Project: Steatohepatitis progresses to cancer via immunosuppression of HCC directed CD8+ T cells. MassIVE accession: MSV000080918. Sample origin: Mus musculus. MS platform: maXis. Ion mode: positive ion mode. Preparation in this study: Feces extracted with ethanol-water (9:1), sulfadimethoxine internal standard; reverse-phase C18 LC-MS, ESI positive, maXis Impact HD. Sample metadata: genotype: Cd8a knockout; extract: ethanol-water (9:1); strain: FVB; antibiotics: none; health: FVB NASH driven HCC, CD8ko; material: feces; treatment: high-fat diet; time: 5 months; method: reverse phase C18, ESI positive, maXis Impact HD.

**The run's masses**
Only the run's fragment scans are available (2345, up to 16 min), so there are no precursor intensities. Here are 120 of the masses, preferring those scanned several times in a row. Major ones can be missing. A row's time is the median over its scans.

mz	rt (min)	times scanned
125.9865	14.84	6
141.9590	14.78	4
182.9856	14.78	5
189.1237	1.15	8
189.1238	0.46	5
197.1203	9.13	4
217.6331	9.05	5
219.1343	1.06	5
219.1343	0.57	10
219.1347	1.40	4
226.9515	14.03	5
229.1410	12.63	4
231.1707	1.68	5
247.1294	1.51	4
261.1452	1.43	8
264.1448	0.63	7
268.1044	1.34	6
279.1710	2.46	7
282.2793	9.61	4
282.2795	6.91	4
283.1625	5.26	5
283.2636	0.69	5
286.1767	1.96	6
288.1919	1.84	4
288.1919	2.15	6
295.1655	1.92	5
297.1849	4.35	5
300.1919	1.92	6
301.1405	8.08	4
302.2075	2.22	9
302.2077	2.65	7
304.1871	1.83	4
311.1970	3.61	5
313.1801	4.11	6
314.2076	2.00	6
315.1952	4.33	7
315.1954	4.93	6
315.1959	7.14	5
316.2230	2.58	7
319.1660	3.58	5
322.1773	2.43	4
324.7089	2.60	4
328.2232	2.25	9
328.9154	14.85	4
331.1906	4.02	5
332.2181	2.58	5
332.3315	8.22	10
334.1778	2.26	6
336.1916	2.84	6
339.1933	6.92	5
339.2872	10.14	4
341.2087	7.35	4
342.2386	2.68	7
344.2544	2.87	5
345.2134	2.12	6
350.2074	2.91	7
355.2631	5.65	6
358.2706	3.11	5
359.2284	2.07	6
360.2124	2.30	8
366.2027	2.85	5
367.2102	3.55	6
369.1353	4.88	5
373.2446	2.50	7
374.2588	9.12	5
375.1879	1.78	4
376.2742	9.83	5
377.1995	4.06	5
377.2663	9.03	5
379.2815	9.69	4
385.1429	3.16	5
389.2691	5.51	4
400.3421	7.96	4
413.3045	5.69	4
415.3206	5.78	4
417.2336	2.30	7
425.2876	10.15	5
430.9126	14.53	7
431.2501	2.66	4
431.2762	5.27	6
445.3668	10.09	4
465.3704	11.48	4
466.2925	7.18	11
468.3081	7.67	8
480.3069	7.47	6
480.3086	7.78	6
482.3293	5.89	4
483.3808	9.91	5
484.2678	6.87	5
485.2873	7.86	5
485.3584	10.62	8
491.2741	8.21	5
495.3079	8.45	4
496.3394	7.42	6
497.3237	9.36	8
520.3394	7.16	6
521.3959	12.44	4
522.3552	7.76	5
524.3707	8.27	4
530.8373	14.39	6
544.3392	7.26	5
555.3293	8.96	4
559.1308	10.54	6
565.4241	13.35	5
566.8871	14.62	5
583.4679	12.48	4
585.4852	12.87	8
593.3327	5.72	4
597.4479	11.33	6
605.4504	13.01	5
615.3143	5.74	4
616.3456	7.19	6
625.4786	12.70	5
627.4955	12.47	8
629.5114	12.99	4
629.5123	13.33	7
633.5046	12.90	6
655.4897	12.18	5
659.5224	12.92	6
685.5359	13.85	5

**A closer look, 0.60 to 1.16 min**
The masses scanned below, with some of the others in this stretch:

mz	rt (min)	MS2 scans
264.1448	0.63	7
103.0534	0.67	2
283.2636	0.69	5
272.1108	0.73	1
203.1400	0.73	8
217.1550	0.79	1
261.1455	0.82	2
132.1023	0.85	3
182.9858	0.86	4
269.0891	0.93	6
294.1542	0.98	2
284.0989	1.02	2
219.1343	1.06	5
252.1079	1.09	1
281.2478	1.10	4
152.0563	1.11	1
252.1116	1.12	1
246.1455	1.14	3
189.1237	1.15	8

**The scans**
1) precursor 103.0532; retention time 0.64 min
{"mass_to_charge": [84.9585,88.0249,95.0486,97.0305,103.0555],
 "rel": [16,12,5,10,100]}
The ion is C8H7+. A better scan would help confirm this.

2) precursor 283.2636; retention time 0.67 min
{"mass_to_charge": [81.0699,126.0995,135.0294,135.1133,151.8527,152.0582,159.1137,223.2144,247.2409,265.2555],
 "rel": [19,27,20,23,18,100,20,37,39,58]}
The ion is C18H35O2+. Much of the strong signal is not assigned to this ion.

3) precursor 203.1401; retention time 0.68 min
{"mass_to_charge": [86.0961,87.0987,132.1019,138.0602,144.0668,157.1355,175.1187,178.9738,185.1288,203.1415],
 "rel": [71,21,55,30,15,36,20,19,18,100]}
Mass differences fit H2O to 185.1288, CH2O2 to 157.1355, C3H9N to 144.0668. By mass alone: 86.0961 C5H12N+. Commonly read as 86.0961 (leucine or isoleucine immonium), though other structures fit. Formula: undetermined. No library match.

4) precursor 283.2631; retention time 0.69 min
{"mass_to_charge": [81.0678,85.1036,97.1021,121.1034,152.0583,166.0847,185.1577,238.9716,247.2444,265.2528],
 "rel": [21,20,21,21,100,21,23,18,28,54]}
Mass differences fit H2O to 265.2528. By mass alone: 97.1021 C7H13+. Formula: undetermined. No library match.

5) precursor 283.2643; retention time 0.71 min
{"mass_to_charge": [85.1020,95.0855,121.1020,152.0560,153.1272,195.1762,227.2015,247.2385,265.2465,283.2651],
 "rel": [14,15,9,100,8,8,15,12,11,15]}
Ion formula probably C18H35O2+. A better scan would help confirm this. Much of the strong signal is not assigned to this ion.

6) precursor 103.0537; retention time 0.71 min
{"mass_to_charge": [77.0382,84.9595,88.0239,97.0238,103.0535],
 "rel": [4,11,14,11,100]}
The ion is C8H7+. A better scan would help confirm this.

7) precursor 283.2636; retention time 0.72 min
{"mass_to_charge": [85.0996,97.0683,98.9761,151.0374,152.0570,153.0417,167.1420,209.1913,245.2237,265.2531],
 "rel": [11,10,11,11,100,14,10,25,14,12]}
Ion formula probably C18H35O2+. Much of the strong signal is not assigned to this ion.

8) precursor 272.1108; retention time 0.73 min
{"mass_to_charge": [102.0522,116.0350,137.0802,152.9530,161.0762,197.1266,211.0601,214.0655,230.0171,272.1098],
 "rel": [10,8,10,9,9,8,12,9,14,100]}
Ion formula probably C10H19NNaO6+. This ion alone may not settle the call.

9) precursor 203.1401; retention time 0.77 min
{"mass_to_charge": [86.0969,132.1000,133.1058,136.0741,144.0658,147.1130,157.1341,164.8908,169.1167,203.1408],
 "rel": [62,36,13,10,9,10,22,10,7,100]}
Ion C9H19N2O3+, likely [M+H]+ of C9H18N2O3; structure open. Confidence 0.93. Likely class: Carboxylic acids and derivatives.
Peak assignments: 203.1408 C9H19N2O3+ (precursor); 157.1341 C8H17N2O+ (CH2O2 lost); 147.1130 C6H15N2O2+ (C3H4O lost); 144.0658 C6H10NO3+ (C3H9N lost); 86.0969 C5H12N+
Possible structures for C9H18N2O3 [M+H]+ (probability): 10% Ala-Ile, CCC(C)C(NC(=O)C(C)N)C(=O)O; 6% Ala-Leu, CC(C)CC(NC(=O)C(C)N)C(=O)O; 5% H-Beta-Ala-Leu-OH, CC(C)CC(NC(=O)CCN)C(=O)O; 79% none of these

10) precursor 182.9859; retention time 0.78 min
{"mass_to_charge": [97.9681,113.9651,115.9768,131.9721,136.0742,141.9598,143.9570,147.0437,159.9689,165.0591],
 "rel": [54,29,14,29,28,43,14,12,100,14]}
Likely inorganic or metal-containing ion. Confidence 0.80.

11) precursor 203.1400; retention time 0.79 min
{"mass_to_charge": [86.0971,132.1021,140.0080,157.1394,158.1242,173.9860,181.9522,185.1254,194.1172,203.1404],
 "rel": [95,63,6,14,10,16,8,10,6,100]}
Ion C9H19N2O3+, likely [M+H]+ of C9H18N2O3; structure open. Confidence 0.94. Likely class: Carboxylic acids and derivatives.
Peak assignments: 203.1404 C9H19N2O3+ (precursor); 132.1021 C6H14NO2+ (C3H5NO lost); 86.0971 C5H12N+
Possible structures for C9H18N2O3 [M+H]+ (probability): 32% Ala-Ile, CCC(C)C(NC(=O)C(C)N)C(=O)O; 12% Ala-Leu, CC(C)CC(NC(=O)C(C)N)C(=O)O; 4% H-Beta-Ala-Leu-OH, CC(C)CC(NC(=O)CCN)C(=O)O; 52% none of these

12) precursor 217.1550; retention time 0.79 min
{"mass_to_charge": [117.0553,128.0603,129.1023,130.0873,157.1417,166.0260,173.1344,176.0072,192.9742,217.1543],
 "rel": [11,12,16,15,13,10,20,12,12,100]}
Ion formula probably C10H21N2O3+. A better scan would help confirm this.

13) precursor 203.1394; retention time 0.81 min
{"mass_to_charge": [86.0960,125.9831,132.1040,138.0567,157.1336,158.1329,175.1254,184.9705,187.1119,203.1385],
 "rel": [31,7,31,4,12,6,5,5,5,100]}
Ion C9H19N2O3+, likely [M+H]+ of C9H18N2O3; structure open.

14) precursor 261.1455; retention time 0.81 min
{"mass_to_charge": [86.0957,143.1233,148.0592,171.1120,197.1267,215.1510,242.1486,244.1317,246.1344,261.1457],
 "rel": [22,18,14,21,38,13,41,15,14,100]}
Ion formula probably C11H21N2O5+. A better scan would help confirm this.

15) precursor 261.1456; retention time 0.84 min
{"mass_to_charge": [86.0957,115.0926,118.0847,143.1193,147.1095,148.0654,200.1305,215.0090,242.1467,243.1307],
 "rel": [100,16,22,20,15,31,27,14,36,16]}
By mass alone: 143.1193 C7H15N2O+, 86.0957 C5H12N+. Commonly read as 86.0957 (leucine or isoleucine immonium), though other structures fit. Formula: undetermined. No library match.

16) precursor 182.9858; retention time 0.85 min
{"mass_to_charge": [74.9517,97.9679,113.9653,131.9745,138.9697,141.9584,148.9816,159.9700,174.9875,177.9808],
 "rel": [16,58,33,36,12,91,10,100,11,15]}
Likely inorganic or metal-containing ion. Confidence 0.80.

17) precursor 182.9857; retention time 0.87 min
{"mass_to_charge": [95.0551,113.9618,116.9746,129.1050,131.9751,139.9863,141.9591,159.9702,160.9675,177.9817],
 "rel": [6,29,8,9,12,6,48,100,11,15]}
Likely inorganic or metal-containing ion. Confidence 0.80.

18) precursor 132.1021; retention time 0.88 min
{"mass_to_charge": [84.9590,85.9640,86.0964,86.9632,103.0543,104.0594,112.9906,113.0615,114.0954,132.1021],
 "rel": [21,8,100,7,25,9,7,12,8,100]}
Tentatively Leucine, CC(C)CC(N)C(=O)O or a related isomer (C6H13NO2, [M+H]+). Confidence 0.54. Likely class: Carboxylic acids and derivatives. A better scan would help confirm this.
Peak assignments: 132.1021 C6H14NO2+ (precursor); 86.0964 C5H12N+ (CH2O2 lost)

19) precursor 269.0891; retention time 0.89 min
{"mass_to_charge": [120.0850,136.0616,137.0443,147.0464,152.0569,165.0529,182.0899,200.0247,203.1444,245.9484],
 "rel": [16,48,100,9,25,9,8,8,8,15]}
Tentatively Inosine, O=c1nc[nH]c2c1ncn2C1OC(CO)C(O)C1O (C10H12N4O5, [M+H]+). Confidence 0.68.
Peak assignments: 152.0569 C4H10NO5+; 137.0443 C4H9O5+; 136.0616 C4H10NO4+
Possible structures for C10H12N4O5 [M+H]+ (probability): 68% Inosine, O=c1nc[nH]c2c1ncn2C1OC(CO)C(O)C1O; 11% Allopurinol riboside, OCC1OC(n2ncc3c(O)ncnc32)C(O)C1O; 21% none of these

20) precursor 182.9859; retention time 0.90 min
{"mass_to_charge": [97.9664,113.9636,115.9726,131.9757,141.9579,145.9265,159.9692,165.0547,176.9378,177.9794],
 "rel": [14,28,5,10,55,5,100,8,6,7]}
Likely inorganic or metal-containing ion. Confidence 0.80.

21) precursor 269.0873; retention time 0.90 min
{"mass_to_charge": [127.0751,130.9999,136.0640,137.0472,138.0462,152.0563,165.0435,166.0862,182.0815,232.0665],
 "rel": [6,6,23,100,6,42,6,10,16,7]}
Tentatively Inosine, O=c1nc[nH]c2c1ncn2C1OC(CO)C(O)C1O (C10H12N4O5, [M+H]+). Confidence 0.69.
Peak assignments: 182.0815 C9H12NO3+ (CHN3O2 lost); 166.0862 C9H12NO2+; 152.0563 C4H10NO5+; 127.0751 C7H11O2+
Possible structures for C10H12N4O5 [M+H]+ (probability): 69% Inosine, O=c1nc[nH]c2c1ncn2C1OC(CO)C(O)C1O; 11% Allopurinol riboside, OCC1OC(n2ncc3c(O)ncnc32)C(O)C1O; 20% none of these

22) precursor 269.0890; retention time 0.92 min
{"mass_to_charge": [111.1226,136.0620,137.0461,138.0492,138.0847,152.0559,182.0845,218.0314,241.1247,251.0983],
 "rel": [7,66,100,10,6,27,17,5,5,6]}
Likely Inosine, O=c1nc[nH]c2c1ncn2C1OC(CO)C(O)C1O (C10H12N4O5, [M+H]+). Confidence 0.81. Likely class: Purine nucleosides. A better scan would help confirm this.
Peak assignments: 152.0559 C4H10NO5+; 137.0461 C5H5N4O+; 136.0620 C4H10NO4+
Possible structures for C10H12N4O5 [M+H]+ (probability): 81% Inosine, O=c1nc[nH]c2c1ncn2C1OC(CO)C(O)C1O; 19% none of these

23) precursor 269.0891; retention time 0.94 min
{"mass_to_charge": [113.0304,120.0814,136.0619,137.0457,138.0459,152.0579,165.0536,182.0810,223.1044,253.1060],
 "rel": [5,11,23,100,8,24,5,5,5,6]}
Tentatively Inosine, O=c1nc[nH]c2c1ncn2C1OC(CO)C(O)C1O (C10H12N4O5, [M+H]+). Confidence 0.70. Likely class: Purine nucleosides.
Peak assignments: 182.0810 C9H12NO3+ (CHN3O2 lost); 137.0457 C5H5N4O+; 136.0619 C4H10NO4+; 120.0814 C8H10N+
Possible structures for C10H12N4O5 [M+H]+ (probability): 70% Inosine, O=c1nc[nH]c2c1ncn2C1OC(CO)C(O)C1O; 11% Allopurinol riboside, OCC1OC(n2ncc3c(O)ncnc32)C(O)C1O; 19% none of these

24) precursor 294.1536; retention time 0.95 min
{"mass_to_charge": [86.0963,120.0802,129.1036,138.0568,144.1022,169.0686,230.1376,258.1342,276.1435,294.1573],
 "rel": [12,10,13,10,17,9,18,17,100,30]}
Ion C12H24NO7+, likely [M+H]+ of C12H23NO7; structure open. A better scan would help confirm this. Confidence 0.77.
Peak assignments: 294.1573 C12H24NO7+ (precursor); 276.1435 C12H22NO6+ (H2O lost); 258.1342 C12H20NO5+ (2 H2O lost); 230.1376 C11H20NO4+ (CH2O2 + H2O lost); 144.1022 C7H14NO2+; 120.0802 C8H10N+; 86.0963 C5H12N+

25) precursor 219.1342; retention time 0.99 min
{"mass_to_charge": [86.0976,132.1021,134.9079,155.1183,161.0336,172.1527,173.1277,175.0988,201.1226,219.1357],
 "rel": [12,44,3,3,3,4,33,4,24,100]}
Tentatively Serylleucine, CC(C)CC(NC(=O)C(N)CO)C(=O)O or a related isomer (C9H18N2O4, [M+H]+). Confidence 0.68. Likely class: Carboxylic acids and derivatives.
Peak assignments: 219.1357 C9H19N2O4+ (precursor); 201.1226 C9H17N2O3+ (H2O lost); 173.1277 C8H17N2O2+ (CH2O2 lost); 155.1183 C8H15N2O+ (CH2O2 + H2O lost); 132.1021 C6H14NO2+ (C3H5NO2 lost); 86.0976 C5H12N+

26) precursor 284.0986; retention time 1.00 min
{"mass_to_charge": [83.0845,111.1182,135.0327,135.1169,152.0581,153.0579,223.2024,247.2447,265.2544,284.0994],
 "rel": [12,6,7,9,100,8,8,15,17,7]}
Ion C10H14N5O5+, likely [M+H]+ of C10H13N5O5; structure open. Confidence 0.80.
Peak assignments: 284.0994 C10H14N5O5+ (precursor); 83.0845 C6H11+

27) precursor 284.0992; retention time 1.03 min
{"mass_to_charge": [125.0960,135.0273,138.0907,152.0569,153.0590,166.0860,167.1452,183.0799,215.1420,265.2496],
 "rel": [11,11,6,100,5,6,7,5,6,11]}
Ion C10H14N5O5+, likely [M+H]+ of C10H13N5O5; structure open. Confidence 0.84. Likely class: Purine nucleosides.
Peak assignments: 152.0569 C5H6N5O+; 138.0907 C8H12NO+

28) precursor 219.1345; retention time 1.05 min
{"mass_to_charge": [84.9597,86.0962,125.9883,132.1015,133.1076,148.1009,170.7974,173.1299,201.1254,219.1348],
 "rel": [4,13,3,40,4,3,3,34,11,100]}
Tentatively Serylleucine, CC(C)CC(NC(=O)C(N)CO)C(=O)O or a related isomer (C9H18N2O4, [M+H]+). Confidence 0.67. Likely class: Carboxylic acids and derivatives.
Peak assignments: 219.1348 C9H19N2O4+ (precursor); 201.1254 C9H17N2O3+ (H2O lost); 173.1299 C8H17N2O2+ (CH2O2 lost); 132.1015 C6H14NO2+ (C3H5NO2 lost); 86.0962 C5H12N+

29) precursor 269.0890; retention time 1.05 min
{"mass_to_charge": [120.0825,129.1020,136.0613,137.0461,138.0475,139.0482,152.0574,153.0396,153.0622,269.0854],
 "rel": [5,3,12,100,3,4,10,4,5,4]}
Likely Inosine, O=c1nc[nH]c2c1ncn2C1OC(CO)C(O)C1O (C10H12N4O5, [M+H]+). Confidence 0.71. Likely class: Purine nucleosides.
Peak assignments: 269.0854 C10H13N4O5+ (precursor); 137.0461 C5H5N4O+; 136.0613 C4H10NO4+
Possible structures for C10H12N4O5 [M+H]+ (probability): 71% Inosine, O=c1nc[nH]c2c1ncn2C1OC(CO)C(O)C1O; 11% Allopurinol riboside, OCC1OC(n2ncc3c(O)ncnc32)C(O)C1O; 18% none of these

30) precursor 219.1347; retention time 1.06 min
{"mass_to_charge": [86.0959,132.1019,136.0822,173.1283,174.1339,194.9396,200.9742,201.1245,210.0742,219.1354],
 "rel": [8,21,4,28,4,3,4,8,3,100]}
Tentatively Serylleucine, CC(C)CC(NC(=O)C(N)CO)C(=O)O or a related isomer (C9H18N2O4, [M+H]+). Confidence 0.58. Likely class: Carboxylic acids and derivatives.
Peak assignments: 219.1354 C9H19N2O4+ (precursor); 201.1245 C9H17N2O3+ (H2O lost); 173.1283 C8H17N2O2+ (CH2O2 lost); 132.1019 C6H14NO2+ (C3H5NO2 lost); 86.0959 C5H12N+
Possible structures for C9H18N2O4 [M+H]+ (probability): 32% Serylleucine, CC(C)CC(NC(=O)C(N)CO)C(=O)O; 17% CC(C)CC(NC(=O)C(O)CN)C(=O)O; 51% none of these

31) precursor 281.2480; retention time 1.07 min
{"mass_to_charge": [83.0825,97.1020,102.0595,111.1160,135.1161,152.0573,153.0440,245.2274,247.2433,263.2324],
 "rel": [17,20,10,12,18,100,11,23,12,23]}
Ion formula probably C18H33O2+. Much of the strong signal is not assigned to this ion.

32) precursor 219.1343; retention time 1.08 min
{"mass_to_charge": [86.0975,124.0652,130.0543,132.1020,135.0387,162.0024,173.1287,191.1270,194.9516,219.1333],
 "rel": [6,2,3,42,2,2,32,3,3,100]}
Ion C9H19N2O4+, likely [M+H]+ of C9H18N2O4; structure open. Confidence 0.78. Likely class: Carboxylic acids and derivatives. A better scan would help confirm this.
Peak assignments: 219.1333 C9H19N2O4+ (precursor); 173.1287 C8H17N2O2+ (CH2O2 lost); 132.1020 C6H14NO2+ (C3H5NO2 lost); 86.0975 C5H12N+
Possible structures for C9H18N2O4 [M+H]+ (probability): 13% Serylleucine, CC(C)CC(NC(=O)C(N)CO)C(=O)O; 7% CC(C)CC(NC(=O)C(O)CN)C(=O)O; 80% none of these

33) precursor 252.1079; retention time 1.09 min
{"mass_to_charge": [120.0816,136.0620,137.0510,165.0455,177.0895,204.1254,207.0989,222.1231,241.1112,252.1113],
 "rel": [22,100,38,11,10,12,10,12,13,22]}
Ion C10H14N5O3+, likely [M+H]+ of C10H13N5O3; structure open. A better scan would help confirm this. Confidence 0.87.
Peak assignments: 252.1113 C10H14N5O3+ (precursor); 136.0620 C5H6N5+; 120.0816 C8H10N+
Possible structures for C10H13N5O3 [M+H]+ (probability): 10% Deoxyadenosine, Nc1ncnc2c1ncn2C1CC(O)C(CO)O1; 8% cordycepin, Nc1ncnc2c1ncn2C1OC(CO)CC1O; 7% Oxetanocin A, Nc1ncnc2c1ncn2C1OC(CO)C1CO; 3% Nc1ncnc2c1ncn2C1OCC(CO)C1O; 72% none of these

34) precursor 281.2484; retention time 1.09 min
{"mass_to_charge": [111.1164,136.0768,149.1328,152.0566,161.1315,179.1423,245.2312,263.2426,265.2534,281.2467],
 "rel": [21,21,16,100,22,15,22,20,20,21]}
Ion formula probably C18H33O2+. Much of the strong signal is not assigned to this ion.

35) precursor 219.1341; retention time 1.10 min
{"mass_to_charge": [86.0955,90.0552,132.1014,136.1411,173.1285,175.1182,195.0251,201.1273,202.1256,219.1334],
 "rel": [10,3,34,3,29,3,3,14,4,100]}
Tentatively Serylleucine, CC(C)CC(NC(=O)C(N)CO)C(=O)O or a related isomer (C9H18N2O4, [M+H]+). Confidence 0.54. Likely class: Carboxylic acids and derivatives. A better scan would help confirm this.
Peak assignments: 219.1334 C9H19N2O4+ (precursor); 173.1285 C8H17N2O2+ (CH2O2 lost); 132.1014 C6H14NO2+ (C3H5NO2 lost); 90.0552 C3H8NO2+; 86.0955 C5H12N+
Possible structures for C9H18N2O4 [M+H]+ (probability): 26% Serylleucine, CC(C)CC(NC(=O)C(N)CO)C(=O)O; 13% CC(C)CC(NC(=O)C(O)CN)C(=O)O; 61% none of these

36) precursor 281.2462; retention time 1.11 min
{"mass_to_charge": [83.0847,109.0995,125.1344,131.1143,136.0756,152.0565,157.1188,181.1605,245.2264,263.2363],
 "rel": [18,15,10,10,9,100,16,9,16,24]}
Ion formula probably C18H33O2+. Much of the strong signal is not assigned to this ion.

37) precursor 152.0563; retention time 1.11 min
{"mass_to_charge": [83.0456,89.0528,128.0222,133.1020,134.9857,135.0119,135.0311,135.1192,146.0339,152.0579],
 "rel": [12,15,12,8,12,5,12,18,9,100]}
The ion is C5H6N5O+. A better scan would help confirm this.

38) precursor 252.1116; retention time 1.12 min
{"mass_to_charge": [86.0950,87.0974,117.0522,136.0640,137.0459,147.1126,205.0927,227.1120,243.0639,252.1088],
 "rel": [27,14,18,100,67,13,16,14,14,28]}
By mass alone: 147.1126 C6H15N2O2+. Formula: undetermined. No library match.

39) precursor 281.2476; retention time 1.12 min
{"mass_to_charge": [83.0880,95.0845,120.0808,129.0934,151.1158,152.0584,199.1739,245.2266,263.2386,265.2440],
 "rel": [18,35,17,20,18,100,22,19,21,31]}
Mass differences fit H2O to 263.2386, 2 H2O to 245.2266. Formula: undetermined. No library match.

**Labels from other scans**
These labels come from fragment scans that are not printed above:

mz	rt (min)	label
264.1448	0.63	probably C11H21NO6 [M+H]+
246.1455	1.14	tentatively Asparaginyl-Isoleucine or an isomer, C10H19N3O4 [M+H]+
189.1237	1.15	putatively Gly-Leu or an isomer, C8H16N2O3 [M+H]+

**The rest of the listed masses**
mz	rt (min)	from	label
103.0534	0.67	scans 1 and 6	probably C8H7+
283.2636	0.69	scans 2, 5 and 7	probably C18H35O2+ (the spectrum may be mixed)
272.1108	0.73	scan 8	tentatively C10H19NNaO6+
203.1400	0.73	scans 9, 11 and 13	probably C9H18N2O3 [M+H]+
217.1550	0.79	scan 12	tentatively C10H21N2O3+
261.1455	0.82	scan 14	tentatively C11H21N2O5+
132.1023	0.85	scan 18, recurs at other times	tentatively Leucine or an isomer, C6H13NO2 [M+H]+ (perhaps background, or a peak's tail)
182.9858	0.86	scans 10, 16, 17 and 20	probably an inorganic or metal-containing ion
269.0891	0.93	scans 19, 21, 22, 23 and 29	likely Inosine, C10H12N4O5 [M+H]+
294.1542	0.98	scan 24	probably C12H23NO7 [M+H]+
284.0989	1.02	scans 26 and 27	probably C10H13N5O5 [M+H]+
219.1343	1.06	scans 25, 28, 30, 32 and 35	tentatively Serylleucine or an isomer, C9H18N2O4 [M+H]+
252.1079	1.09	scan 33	probably C10H13N5O3 [M+H]+
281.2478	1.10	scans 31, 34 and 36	tentatively C18H33O2+ (the spectrum may be mixed)
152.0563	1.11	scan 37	probably C5H6N5O+
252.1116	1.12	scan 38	not assigned